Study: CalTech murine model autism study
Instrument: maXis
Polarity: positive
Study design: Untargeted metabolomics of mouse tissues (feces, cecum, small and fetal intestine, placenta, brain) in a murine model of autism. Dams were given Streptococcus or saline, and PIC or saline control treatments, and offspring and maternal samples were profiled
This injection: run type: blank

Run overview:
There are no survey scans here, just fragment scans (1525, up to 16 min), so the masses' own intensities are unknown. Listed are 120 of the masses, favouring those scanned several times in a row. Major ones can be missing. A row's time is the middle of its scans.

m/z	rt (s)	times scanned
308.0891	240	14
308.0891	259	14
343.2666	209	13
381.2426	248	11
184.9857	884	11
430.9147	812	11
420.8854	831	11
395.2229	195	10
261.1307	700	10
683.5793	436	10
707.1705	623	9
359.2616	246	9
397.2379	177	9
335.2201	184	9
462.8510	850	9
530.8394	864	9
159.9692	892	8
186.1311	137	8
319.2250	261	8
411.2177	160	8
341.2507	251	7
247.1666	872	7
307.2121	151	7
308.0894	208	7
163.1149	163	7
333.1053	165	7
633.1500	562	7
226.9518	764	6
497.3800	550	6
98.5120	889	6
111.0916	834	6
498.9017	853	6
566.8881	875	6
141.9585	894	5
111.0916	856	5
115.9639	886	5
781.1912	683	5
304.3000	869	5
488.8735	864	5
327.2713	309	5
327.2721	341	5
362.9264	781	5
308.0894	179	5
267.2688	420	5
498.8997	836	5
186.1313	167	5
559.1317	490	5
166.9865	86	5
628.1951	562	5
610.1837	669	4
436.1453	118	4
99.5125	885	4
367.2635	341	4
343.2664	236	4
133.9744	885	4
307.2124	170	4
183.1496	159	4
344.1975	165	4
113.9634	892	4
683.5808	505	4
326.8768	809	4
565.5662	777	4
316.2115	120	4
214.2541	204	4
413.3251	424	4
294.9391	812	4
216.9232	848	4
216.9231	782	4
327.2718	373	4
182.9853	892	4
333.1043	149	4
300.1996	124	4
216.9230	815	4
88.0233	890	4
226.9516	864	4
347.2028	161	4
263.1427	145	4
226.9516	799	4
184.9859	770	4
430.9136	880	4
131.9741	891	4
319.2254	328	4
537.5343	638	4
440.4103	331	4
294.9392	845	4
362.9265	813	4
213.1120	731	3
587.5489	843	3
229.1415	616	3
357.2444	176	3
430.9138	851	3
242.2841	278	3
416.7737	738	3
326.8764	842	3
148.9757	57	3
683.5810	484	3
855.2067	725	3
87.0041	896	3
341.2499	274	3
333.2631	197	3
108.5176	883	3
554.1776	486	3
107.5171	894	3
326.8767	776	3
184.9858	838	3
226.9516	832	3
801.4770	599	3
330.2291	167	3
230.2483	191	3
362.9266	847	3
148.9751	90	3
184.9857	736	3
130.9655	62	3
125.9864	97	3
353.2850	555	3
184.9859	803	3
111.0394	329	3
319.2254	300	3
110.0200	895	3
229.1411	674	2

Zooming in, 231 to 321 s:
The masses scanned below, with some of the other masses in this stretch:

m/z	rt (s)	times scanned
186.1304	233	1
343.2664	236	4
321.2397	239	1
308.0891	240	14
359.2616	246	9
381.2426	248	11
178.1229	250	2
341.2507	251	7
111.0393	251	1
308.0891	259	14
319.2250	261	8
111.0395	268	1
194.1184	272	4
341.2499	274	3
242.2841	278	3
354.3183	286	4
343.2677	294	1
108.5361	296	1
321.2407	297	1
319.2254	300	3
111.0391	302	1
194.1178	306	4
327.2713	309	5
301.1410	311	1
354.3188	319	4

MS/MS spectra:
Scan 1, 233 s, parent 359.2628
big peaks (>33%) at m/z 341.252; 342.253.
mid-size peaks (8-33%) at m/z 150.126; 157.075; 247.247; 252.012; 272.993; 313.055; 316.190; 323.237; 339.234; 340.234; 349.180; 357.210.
Neutral losses: H2O to 341.252. No confident formula. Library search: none.

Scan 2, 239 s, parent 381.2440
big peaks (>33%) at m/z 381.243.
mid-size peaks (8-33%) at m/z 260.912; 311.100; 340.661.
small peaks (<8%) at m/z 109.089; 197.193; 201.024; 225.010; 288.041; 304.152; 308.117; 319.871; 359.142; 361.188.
No confident formula. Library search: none.

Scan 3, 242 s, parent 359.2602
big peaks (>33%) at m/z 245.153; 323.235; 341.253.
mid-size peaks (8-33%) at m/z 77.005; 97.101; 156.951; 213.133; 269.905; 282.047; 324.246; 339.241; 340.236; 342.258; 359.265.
The ion is C23H35O3+. A better scan would help confirm this. Much of the strong signal is not assigned to this ion.

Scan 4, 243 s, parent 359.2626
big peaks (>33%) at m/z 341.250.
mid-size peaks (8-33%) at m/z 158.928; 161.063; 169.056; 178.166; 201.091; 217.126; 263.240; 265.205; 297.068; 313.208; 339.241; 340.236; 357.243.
Neutral losses: H2O to 341.250. Formula candidates: C20H39O3S+, score 0.16. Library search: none.

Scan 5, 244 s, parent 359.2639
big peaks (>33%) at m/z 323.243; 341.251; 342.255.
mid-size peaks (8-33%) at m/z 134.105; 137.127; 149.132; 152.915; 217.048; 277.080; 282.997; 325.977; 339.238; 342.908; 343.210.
Neutral losses: H2O to 341.251, 2 H2O to 323.243. Small ions: 149.132 C11H17+. No confident formula. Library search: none.

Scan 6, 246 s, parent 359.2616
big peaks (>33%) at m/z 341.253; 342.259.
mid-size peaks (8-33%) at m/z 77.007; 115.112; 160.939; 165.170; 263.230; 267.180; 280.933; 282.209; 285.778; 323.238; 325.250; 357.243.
Neutral losses: H2O to 341.253, 2 H2O to 323.238. Formula candidates: C20H39O3S+, score 0.59. If right, neutral C20H38O3S, [M+H]+. Under C20H39O3S+: assigned ions: 341.253 C20H37O2S+, 323.238 C20H35OS+, 115.112 C7H15O+. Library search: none.

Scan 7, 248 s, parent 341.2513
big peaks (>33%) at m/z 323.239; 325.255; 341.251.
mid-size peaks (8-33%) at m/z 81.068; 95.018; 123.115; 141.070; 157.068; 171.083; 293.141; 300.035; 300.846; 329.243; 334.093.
Neutral losses: H2O to 323.239. Small ions: 141.070 C11H9+. No confident formula. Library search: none.

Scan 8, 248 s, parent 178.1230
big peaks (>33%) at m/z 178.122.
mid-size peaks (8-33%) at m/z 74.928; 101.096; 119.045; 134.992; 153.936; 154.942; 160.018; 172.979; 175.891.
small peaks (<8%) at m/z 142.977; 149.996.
The ion is C11H16NO+. A better scan would help confirm this.

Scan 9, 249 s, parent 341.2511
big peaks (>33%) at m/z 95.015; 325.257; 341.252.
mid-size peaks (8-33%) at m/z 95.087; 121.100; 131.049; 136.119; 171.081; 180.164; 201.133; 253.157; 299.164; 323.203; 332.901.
Formula candidates: C20H37O2S+, score 0.10. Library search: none.

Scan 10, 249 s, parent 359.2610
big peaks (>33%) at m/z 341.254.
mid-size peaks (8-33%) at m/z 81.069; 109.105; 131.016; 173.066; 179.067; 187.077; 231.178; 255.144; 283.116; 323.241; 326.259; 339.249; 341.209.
Ion formula probably C23H35O3+. A better scan would help confirm this.

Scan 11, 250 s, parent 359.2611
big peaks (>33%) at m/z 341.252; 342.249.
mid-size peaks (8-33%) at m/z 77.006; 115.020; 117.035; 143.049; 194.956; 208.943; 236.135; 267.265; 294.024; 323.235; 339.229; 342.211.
The ion is C23H35O3+. A better scan would help confirm this. Much of the strong signal is not assigned to this ion.

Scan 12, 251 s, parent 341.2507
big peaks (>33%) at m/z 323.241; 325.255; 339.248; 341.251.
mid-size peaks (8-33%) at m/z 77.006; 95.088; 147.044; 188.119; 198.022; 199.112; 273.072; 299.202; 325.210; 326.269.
Neutral losses: H2O to 323.241, C3H6 to 299.202. No confident formula. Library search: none.

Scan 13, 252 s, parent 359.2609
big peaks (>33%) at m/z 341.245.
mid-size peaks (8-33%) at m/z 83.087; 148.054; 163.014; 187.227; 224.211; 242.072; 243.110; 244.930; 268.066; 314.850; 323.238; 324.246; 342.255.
Ion formula probably C23H35O3+. A better scan would help confirm this.
Assigned peaks:
- m/z 83.087 C6H11+
- m/z 323.238 C23H31O+
- m/z 341.245 C23H33O2+

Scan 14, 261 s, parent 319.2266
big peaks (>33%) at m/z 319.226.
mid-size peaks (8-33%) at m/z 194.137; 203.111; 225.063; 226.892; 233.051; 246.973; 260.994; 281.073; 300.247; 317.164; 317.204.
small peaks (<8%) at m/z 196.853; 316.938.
Ion formula probably C20H31O3+. Another ion of the same compound would help confirm this.

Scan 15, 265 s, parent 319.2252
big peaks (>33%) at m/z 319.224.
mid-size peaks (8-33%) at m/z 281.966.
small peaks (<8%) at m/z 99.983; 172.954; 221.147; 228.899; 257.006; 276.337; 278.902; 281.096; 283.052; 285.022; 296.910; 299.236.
Ion formula probably C18H32NaO3+. Another ion of the same compound would help confirm this.

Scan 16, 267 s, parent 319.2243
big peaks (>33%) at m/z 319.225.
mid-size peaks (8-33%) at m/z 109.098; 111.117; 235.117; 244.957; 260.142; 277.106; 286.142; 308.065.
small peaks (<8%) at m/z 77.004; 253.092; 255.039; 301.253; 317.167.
The ion is C18H32NaO3+. Another ion of the same compound would help confirm this.

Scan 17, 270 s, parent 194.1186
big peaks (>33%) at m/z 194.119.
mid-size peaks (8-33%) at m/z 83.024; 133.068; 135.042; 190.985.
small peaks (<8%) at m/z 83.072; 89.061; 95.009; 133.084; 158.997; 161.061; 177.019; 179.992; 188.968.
Ion formula probably C11H16NO2+. A better scan would help confirm this.

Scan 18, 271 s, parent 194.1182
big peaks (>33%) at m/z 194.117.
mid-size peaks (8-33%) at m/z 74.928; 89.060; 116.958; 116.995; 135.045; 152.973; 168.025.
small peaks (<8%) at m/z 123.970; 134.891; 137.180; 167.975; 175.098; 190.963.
The ion is C11H16NO2+. A better scan would help confirm this.

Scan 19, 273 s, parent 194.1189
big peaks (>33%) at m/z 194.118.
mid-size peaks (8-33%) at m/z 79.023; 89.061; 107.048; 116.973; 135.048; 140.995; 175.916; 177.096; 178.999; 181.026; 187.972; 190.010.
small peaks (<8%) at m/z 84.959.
Ion formula probably C11H16NO2+. A better scan would help confirm this.

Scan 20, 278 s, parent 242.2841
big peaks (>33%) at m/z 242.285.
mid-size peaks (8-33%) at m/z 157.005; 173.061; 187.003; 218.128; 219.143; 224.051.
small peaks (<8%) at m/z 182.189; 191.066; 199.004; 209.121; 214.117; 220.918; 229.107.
Ion formula probably C16H36N+.

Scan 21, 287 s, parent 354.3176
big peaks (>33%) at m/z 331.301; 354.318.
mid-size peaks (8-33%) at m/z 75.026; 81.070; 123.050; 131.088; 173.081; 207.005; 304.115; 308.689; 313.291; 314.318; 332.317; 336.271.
Small ions: 81.070 C6H9+. No confident formula. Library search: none.

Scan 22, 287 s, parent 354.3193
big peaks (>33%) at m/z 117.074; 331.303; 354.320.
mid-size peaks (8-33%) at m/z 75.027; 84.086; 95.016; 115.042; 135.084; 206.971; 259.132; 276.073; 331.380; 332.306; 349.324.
No confident formula. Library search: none.

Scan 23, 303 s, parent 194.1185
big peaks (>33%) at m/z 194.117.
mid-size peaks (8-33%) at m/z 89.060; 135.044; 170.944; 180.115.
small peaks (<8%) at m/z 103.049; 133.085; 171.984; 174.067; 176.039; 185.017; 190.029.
Ion formula probably C11H16NO2+. A better scan would help confirm this.

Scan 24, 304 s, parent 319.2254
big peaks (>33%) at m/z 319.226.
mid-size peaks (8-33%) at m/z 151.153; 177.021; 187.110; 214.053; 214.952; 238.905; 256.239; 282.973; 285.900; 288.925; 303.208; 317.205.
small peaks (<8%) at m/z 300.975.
Ion formula probably C18H32NaO3+. Another ion of the same compound would help confirm this.

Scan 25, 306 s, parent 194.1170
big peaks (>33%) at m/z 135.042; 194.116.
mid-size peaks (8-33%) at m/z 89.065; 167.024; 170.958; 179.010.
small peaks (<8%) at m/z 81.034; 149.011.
Ion formula probably C11H16NO2+. A better scan would help confirm this.

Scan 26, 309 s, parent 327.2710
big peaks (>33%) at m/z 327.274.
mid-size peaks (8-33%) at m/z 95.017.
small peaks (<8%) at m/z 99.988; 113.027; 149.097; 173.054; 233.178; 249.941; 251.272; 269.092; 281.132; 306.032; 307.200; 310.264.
Small ions: 149.097 C10H13O+. No confident formula. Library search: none.

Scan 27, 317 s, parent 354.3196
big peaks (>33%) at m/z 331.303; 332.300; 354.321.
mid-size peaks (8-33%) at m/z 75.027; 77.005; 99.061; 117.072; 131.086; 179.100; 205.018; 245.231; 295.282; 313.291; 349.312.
Small ions: 131.086 C10H11+. No confident formula. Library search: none.

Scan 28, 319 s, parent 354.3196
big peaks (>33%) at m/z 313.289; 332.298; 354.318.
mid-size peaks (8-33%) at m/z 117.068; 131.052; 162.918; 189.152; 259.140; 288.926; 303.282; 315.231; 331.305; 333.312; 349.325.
No confident formula. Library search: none.

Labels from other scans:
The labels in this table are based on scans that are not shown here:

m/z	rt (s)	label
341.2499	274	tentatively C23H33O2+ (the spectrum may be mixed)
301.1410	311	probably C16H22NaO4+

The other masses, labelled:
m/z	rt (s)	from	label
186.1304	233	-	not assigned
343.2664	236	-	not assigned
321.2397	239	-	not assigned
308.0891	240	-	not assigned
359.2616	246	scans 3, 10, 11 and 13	probably C23H35O3+ (the spectrum may be mixed)
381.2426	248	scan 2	not assigned
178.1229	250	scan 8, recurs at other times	probably C11H16NO+ (perhaps background, or a peak's tail)
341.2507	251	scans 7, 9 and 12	not assigned
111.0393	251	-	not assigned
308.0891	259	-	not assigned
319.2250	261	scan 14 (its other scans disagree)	tentatively C20H31O3+
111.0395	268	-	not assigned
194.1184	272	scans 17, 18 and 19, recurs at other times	tentatively C11H16NO2+ (perhaps background, or a peak's tail)
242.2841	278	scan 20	tentatively C16H36N+
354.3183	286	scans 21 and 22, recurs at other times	not assigned (perhaps background, or a peak's tail)
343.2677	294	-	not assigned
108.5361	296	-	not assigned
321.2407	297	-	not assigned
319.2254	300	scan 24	tentatively C18H32NaO3+
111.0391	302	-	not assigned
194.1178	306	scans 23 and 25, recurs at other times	tentatively C11H16NO2+ (perhaps background, or a peak's tail)
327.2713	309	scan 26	not assigned
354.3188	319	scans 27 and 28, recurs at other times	not assigned (perhaps background, or a peak's tail)